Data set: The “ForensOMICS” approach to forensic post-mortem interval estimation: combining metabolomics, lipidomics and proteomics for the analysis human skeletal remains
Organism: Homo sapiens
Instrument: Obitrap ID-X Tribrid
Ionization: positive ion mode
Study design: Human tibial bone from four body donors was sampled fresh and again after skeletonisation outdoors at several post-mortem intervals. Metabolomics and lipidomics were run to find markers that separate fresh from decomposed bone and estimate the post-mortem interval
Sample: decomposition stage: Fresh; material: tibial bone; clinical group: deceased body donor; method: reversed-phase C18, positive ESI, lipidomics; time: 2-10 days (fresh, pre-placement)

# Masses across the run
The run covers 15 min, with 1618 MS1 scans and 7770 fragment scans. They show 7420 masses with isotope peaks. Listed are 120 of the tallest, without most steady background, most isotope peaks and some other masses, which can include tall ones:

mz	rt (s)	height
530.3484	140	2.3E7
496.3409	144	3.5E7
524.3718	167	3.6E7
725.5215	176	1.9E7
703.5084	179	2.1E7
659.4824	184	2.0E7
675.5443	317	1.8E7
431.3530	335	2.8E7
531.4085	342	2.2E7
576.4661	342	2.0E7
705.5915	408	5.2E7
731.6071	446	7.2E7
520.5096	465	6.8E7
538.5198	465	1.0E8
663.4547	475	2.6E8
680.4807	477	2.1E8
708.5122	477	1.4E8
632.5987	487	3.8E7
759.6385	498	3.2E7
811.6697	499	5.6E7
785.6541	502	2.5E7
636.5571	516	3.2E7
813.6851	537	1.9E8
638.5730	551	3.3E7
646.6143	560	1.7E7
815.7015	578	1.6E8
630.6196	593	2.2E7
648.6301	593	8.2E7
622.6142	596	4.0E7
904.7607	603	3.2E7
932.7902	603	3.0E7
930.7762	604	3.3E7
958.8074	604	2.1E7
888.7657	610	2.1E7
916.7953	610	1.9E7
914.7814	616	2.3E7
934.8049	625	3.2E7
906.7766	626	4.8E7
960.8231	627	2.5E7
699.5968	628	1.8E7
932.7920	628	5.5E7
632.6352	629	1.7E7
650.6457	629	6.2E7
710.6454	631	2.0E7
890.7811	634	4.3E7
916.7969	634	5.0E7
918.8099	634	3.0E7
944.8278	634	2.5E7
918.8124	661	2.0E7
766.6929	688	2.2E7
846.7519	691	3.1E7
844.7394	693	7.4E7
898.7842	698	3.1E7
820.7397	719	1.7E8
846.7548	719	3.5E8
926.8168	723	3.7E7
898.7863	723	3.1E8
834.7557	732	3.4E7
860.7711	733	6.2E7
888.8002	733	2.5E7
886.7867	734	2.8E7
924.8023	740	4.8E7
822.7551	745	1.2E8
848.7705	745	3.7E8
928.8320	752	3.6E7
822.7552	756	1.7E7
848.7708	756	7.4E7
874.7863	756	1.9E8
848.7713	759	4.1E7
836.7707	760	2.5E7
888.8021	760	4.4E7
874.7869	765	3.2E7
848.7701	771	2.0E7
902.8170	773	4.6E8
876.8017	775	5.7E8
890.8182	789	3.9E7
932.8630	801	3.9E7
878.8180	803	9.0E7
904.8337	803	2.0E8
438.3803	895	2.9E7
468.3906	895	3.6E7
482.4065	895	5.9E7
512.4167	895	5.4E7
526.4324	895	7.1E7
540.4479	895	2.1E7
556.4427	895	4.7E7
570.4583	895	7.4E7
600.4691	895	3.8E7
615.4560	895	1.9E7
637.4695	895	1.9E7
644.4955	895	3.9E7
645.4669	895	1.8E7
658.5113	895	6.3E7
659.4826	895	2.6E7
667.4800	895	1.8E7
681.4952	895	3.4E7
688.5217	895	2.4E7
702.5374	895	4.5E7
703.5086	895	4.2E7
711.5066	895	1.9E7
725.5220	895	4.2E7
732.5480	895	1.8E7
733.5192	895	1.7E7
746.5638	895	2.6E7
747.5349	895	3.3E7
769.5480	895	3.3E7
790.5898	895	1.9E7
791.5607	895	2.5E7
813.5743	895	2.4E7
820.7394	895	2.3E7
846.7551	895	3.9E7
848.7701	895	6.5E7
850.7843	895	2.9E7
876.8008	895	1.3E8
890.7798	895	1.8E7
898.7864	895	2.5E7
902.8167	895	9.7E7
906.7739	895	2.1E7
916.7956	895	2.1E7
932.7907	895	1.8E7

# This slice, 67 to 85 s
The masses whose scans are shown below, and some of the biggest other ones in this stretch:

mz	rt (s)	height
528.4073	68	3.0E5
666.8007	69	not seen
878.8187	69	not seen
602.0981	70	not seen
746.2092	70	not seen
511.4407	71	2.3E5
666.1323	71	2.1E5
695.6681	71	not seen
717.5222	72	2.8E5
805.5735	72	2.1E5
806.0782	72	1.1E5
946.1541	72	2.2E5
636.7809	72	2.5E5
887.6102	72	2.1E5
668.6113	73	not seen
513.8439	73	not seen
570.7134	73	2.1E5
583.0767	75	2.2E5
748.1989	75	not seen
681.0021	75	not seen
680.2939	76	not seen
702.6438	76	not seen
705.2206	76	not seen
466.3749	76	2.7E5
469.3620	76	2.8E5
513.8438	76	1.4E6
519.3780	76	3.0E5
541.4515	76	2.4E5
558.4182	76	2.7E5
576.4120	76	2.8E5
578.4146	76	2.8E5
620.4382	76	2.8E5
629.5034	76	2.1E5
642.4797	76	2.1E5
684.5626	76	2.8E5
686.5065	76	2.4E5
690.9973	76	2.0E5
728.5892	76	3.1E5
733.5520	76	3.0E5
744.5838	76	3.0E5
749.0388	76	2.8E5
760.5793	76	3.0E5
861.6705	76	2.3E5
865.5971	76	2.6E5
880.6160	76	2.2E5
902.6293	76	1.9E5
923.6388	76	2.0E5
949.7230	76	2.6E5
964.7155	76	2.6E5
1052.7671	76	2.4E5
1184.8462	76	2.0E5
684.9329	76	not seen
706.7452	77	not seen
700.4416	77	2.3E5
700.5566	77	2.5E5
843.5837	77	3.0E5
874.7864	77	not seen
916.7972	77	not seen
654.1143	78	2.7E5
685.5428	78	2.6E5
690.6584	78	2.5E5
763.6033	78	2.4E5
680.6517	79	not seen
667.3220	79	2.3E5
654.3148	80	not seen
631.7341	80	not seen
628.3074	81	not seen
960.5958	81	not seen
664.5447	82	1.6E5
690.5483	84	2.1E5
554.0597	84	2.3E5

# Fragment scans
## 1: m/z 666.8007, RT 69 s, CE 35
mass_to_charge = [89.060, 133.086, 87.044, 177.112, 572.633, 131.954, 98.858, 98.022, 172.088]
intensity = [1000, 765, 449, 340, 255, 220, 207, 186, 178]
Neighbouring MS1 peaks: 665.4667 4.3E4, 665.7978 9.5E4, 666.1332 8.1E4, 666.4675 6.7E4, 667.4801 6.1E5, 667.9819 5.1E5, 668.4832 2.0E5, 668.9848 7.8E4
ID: Low-mass fragments fit 89.060 C4H9O2+, 87.044 C4H7O2+. Often a marker: 89.060 (polyethylene glycol unit); isomers are possible.

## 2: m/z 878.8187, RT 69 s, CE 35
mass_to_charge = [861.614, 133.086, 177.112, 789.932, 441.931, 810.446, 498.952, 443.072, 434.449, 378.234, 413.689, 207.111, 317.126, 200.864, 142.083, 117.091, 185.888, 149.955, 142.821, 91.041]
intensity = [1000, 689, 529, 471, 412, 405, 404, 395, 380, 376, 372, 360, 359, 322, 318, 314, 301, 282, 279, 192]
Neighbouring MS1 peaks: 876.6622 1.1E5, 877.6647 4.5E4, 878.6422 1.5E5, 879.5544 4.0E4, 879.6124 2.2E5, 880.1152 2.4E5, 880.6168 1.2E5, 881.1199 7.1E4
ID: Tentative composition C55H108NO6+.

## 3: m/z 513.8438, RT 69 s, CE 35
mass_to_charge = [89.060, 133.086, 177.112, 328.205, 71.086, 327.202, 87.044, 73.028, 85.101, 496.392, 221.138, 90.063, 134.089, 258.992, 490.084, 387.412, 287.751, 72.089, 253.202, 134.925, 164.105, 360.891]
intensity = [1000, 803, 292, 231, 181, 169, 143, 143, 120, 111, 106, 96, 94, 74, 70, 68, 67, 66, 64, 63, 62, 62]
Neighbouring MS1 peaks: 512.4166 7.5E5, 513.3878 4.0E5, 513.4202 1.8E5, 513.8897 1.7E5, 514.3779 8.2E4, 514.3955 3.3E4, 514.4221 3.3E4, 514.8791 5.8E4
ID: Likely inorganic or metal-containing ion. A better scan would help confirm this.

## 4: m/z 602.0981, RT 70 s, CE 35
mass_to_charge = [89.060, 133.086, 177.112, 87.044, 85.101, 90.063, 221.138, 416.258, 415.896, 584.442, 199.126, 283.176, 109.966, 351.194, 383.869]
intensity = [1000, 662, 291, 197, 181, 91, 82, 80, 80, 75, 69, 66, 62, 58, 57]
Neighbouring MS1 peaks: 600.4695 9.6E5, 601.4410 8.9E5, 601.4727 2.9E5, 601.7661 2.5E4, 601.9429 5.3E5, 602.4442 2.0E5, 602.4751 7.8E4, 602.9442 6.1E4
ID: Low-mass fragments fit 89.060 C4H9O2+, 87.044 C4H7O2+, 85.101 C6H13+. Often a marker: 89.060 (polyethylene glycol unit); isomers are possible.

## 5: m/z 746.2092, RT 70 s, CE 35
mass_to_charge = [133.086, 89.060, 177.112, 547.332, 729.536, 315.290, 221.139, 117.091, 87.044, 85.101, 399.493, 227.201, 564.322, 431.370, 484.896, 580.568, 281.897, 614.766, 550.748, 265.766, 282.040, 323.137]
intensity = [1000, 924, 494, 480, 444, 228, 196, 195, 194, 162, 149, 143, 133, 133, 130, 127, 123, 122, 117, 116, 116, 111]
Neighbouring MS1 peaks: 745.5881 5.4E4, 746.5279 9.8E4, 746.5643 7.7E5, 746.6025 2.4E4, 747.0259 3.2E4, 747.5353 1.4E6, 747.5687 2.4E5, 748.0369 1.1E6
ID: Tentative composition C38H36NO15+.
Peak assignments: 85.101 C6H13+; 87.044 C4H7O2+; 89.060 C4H9O2+; 117.091 C6H13O2+; 177.112 C8H17O4+; 221.139 C10H21O5+; 282.040 C15H8NO5+; 323.137 C16H21NO6+•

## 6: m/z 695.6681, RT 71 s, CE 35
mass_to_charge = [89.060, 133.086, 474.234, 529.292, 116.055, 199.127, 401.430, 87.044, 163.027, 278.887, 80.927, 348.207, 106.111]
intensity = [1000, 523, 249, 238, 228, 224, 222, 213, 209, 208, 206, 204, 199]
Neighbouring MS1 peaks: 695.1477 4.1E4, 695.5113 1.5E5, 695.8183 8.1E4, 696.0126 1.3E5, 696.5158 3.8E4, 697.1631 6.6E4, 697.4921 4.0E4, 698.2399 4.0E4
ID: Low-mass fragments fit 89.060 C4H9O2+, 87.044 C4H7O2+. Often a marker: 89.060 (polyethylene glycol unit); isomers are possible.

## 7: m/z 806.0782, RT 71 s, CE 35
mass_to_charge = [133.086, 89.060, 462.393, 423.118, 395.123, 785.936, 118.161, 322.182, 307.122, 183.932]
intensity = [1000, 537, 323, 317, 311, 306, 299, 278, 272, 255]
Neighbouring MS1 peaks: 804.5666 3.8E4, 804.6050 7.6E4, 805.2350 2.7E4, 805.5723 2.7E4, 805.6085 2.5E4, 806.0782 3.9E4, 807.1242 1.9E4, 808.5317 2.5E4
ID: [M+K]+ of C21H36N7O16P3S; best candidate, uncertain: Coenzyme a, CC(C)(COP(=O)(O)OP(=O)(O)OCC1OC(n2cnc3c(N)ncnc32)C(O)C1OP(=O)(O)O)C(O)C(=O)NCCC(=O)NCCS. The spectrum may be mixed.
Peak assignments: 89.060 C4H9O2+

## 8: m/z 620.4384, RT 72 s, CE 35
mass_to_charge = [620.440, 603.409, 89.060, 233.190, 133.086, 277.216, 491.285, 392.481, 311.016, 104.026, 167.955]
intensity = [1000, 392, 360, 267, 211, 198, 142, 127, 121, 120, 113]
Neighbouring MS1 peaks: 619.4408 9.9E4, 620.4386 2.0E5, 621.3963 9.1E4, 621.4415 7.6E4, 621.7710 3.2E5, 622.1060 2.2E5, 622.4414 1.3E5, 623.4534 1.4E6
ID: C32H62NO10+; most likely C32H58O10 as [M+NH4]+. No structure assigned.
Possible structures for C32H58O10 [M+NH4]+ (probability): 0.35 Igepal CA, CC(C)(C)CC(C)(C)c1ccc(OCCOCCOCCOCCOCCOCCOCCOCCOCCO)cc1; 0.17 CCCCCCCCc1ccc(OCCOCCOCCOCCOCCOCCOCCOCCOCCO)cc1; 0.03 CCCCCCCCc1ccccc1OCCOCCOCCOCCOCCOCCOCCOCCOCCO; 0.45 not listed
Peak assignments: 89.060 C4H9O2+; 104.026 C7H4O+•; 233.190 C16H25O+; 277.216 C18H29O2+; 491.285 C24H43O10+; 603.409 C32H59O10+ (NH3 lost); 620.440 C32H62NO10+ precursor

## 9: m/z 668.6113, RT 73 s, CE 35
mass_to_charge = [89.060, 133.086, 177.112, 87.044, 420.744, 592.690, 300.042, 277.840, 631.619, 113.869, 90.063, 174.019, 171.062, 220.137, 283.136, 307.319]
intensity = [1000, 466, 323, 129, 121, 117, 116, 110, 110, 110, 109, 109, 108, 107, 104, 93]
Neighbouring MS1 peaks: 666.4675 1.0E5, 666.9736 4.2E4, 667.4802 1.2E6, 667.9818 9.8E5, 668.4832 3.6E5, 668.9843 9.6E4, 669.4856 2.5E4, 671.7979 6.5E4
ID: Low-mass fragments fit 89.060 C4H9O2+, 87.044 C4H7O2+. Often a marker: 89.060 (polyethylene glycol unit); isomers are possible.

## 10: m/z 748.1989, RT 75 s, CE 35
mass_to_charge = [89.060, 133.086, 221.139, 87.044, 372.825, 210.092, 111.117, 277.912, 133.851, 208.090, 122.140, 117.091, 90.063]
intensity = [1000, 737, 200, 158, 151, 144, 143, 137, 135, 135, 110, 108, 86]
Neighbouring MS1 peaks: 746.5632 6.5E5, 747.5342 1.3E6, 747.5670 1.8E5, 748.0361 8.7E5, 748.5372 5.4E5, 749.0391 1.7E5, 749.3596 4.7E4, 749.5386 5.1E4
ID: Low-mass fragments fit 117.091 C6H13O2+, 111.117 C8H15+, 89.060 C4H9O2+, 87.044 C4H7O2+. Often a marker: 89.060 (polyethylene glycol unit); isomers are possible.

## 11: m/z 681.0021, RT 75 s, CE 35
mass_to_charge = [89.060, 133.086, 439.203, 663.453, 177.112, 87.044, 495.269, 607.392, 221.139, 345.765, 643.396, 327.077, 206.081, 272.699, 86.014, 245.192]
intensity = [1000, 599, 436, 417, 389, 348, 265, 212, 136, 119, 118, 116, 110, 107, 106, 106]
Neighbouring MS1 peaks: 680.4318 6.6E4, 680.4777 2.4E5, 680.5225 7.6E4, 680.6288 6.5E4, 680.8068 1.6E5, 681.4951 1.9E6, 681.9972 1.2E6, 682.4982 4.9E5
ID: Low-mass fragments fit 89.060 C4H9O2+, 87.044 C4H7O2+. Often a marker: 89.060 (polyethylene glycol unit); isomers are possible.

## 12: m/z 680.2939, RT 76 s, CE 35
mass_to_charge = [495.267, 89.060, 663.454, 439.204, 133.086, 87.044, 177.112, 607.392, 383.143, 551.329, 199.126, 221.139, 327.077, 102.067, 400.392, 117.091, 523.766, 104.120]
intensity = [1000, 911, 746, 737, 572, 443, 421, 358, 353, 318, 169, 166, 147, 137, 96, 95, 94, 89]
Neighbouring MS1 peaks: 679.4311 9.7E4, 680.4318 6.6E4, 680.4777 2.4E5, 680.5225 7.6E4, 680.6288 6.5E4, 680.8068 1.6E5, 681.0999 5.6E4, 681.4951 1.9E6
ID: Low-mass fragments fit 117.091 C6H13O2+, 89.060 C4H9O2+, 87.044 C4H7O2+. Often a marker: 89.060 (polyethylene glycol unit); isomers are possible.

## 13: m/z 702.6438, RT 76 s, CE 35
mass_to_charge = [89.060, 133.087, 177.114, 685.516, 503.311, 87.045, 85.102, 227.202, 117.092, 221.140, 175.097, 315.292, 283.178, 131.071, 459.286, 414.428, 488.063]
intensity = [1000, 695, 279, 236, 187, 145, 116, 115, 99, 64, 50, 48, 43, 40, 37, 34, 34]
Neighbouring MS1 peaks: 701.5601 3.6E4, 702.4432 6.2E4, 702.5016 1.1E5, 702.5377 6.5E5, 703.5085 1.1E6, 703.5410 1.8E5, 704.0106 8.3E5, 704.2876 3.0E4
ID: Low-mass fragments fit 89.060 C4H9O2+, 87.045 C4H7O2+, 85.102 C6H13+. Often a marker: 89.060 (polyethylene glycol unit); isomers are possible.

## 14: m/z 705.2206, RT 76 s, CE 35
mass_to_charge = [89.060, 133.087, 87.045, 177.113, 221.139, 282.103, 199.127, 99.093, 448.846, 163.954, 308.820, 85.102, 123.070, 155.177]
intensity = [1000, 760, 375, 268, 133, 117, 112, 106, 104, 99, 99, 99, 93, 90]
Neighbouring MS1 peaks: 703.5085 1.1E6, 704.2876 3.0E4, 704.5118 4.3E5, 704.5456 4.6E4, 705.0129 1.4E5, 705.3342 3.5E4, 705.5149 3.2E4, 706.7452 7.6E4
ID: Low-mass fragments fit 89.060 C4H9O2+, 87.045 C4H7O2+, 85.102 C6H13+. Often a marker: 89.060 (polyethylene glycol unit); isomers are possible.

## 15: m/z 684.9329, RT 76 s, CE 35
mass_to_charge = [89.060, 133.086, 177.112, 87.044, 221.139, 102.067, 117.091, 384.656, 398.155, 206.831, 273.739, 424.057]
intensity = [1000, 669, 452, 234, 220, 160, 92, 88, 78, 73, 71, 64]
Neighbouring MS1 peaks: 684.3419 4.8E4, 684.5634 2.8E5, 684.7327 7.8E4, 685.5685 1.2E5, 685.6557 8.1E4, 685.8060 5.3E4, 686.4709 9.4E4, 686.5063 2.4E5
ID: Low-mass fragments fit 117.091 C6H13O2+, 89.060 C4H9O2+, 87.044 C4H7O2+. Often a marker: 89.060 (polyethylene glycol unit); isomers are possible.

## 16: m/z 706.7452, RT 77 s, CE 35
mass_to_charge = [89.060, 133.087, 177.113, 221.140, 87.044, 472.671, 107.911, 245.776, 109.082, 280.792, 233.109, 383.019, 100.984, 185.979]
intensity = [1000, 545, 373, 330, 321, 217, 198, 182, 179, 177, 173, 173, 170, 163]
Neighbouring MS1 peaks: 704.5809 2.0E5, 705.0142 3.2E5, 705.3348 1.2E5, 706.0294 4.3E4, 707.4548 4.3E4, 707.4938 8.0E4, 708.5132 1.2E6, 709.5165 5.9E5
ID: Low-mass fragments fit 89.060 C4H9O2+, 87.044 C4H7O2+. Often a marker: 89.060 (polyethylene glycol unit); isomers are possible.

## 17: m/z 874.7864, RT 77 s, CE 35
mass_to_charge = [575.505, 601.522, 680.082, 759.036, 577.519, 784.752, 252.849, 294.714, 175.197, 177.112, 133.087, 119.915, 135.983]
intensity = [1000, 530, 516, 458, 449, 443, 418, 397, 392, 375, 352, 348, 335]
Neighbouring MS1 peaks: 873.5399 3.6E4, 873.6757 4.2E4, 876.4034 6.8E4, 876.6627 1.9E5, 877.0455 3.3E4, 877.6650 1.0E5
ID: [M+NH4]+ of TG 52:3, C55H100O6 (rule-based lipid annotation).
Peak assignments: 575.505 C37H67O4+; 577.519 C37H69O4+

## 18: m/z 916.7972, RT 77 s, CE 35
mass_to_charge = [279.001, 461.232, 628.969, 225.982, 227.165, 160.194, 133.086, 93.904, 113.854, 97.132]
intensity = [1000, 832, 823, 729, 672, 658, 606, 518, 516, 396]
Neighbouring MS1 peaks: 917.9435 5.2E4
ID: Tentative composition C57H106NO7+. Much of the strong signal is not assigned to this ion.

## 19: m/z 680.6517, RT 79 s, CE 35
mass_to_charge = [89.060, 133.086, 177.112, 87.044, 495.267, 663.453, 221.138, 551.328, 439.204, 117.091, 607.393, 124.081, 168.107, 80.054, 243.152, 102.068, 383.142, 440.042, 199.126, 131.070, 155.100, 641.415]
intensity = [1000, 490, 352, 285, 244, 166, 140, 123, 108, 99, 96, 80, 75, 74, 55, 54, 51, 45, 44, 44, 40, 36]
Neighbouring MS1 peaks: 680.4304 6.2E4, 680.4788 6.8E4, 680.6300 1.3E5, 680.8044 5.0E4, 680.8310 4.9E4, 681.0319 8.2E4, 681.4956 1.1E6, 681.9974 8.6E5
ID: Low-mass fragments fit 117.091 C6H13O2+, 89.060 C4H9O2+, 87.044 C4H7O2+. Often a marker: 89.060 (polyethylene glycol unit); isomers are possible.

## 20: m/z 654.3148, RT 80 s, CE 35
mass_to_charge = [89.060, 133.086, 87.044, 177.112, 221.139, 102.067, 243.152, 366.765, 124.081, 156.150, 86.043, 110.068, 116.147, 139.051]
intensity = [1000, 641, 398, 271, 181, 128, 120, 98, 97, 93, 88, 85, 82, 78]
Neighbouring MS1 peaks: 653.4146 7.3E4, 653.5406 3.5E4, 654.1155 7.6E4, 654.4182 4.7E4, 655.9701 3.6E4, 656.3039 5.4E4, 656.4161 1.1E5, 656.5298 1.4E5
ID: Low-mass fragments fit 139.051 C6H7N2O2+, 89.060 C4H9O2+, 87.044 C4H7O2+. Often a marker: 89.060 (polyethylene glycol unit); isomers are possible.

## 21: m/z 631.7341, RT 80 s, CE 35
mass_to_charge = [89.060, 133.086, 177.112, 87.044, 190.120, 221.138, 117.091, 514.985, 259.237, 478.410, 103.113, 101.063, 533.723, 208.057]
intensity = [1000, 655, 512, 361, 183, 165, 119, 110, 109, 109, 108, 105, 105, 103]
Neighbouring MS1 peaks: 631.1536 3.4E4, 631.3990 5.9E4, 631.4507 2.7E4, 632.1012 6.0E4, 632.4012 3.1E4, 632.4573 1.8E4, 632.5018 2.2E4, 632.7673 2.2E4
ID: Low-mass fragments fit 117.091 C6H13O2+, 89.060 C4H9O2+, 87.044 C4H7O2+. Often a marker: 89.060 (polyethylene glycol unit); isomers are possible.

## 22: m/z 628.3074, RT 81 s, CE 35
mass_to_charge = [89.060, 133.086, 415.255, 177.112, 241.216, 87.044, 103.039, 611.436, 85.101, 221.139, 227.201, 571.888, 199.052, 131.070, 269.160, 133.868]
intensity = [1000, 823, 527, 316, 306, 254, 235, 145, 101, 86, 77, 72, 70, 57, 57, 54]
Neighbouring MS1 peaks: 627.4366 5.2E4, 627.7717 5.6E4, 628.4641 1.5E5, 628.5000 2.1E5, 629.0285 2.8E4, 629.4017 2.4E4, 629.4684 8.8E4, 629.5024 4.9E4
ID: Low-mass fragments fit 131.070 C6H11O3+, 103.039 C4H7O3+, 89.060 C4H9O2+, 87.044 C4H7O2+, 85.101 C6H13+. Often a marker: 89.060 (polyethylene glycol unit); isomers are possible. Ranked ion formulas (unconfirmed): C25H52NNaO13P+, score 0.42.

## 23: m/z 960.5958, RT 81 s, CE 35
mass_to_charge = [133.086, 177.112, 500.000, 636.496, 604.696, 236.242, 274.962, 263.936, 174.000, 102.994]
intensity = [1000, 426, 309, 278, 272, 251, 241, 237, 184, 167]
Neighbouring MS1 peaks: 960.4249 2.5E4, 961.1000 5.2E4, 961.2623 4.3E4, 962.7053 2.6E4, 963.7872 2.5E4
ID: [M+NH4]+ of C42H86O22; best candidate, uncertain: OCCOCCOCCOCCOCCOCCOCCOCCOCCOCCOCCOCCOCCOCCOCCOCCOCCOCCOCCOCCOCCO.

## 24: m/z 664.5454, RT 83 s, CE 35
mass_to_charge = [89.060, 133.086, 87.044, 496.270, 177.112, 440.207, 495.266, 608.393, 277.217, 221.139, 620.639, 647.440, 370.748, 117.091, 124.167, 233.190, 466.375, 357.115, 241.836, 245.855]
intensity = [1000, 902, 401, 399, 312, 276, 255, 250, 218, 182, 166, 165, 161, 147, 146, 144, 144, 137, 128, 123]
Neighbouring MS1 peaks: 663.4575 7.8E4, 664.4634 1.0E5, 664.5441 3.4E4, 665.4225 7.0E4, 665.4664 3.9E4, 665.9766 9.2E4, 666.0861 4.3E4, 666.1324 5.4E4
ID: Low-mass fragments fit 117.091 C6H13O2+, 89.060 C4H9O2+, 87.044 C4H7O2+. Often a marker: 89.060 (polyethylene glycol unit); isomers are possible. The spectrum may be mixed.

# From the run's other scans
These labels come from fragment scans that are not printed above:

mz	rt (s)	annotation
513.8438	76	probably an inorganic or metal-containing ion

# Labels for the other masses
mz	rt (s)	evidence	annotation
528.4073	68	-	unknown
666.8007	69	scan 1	unknown
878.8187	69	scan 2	tentatively C55H108NO6+ (not in the survey scan, so doubtful)
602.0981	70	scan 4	unknown
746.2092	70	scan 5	tentatively C38H36NO15+ (not in the survey scan, so doubtful)
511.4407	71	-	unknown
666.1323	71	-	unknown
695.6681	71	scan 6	unknown
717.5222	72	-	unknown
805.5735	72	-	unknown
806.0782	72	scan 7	tentatively Coenzyme a, C21H36N7O16P3S [M+K]+ (the spectrum may be mixed)
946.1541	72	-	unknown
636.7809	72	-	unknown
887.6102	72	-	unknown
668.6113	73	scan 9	unknown
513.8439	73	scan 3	probably an inorganic or metal-containing ion (not in the survey scan, so doubtful)
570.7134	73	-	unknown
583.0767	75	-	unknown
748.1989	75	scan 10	unknown
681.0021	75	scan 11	unknown
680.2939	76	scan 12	unknown
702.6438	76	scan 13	unknown
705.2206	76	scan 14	unknown
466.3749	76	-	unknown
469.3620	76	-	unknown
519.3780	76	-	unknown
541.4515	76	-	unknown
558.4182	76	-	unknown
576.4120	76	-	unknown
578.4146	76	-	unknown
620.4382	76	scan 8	probably C32H58O10 [M+NH4]+
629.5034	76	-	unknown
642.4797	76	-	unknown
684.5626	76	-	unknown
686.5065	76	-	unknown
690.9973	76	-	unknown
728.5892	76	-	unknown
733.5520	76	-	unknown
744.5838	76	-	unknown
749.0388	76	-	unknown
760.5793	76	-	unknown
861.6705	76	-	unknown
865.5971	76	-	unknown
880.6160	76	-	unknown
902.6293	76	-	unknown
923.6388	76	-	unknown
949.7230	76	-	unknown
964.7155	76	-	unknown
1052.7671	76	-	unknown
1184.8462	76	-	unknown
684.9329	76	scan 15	unknown
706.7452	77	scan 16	unknown
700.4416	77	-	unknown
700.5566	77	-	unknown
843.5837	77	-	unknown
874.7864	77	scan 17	TG 52:3, C55H100O6 [M+NH4]+ (not in the survey scan, so doubtful)
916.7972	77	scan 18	tentatively C57H106NO7+ (the spectrum may be mixed) (not in the survey scan, so doubtful)
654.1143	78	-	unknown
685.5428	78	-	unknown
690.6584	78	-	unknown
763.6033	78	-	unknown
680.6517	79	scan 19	unknown
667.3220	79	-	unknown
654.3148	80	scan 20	unknown
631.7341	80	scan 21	unknown
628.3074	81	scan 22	unknown
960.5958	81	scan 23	tentatively OCCOCCOCCOCCOCCOCCOCCOCCOCCOCCOCCOCCOCCOCCOCCOCCOCCOCCOCCOCCOCCO, C42H86O22 [M+NH4]+, usually a lab contaminant (not in the survey scan, so doubtful)
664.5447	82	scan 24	unknown
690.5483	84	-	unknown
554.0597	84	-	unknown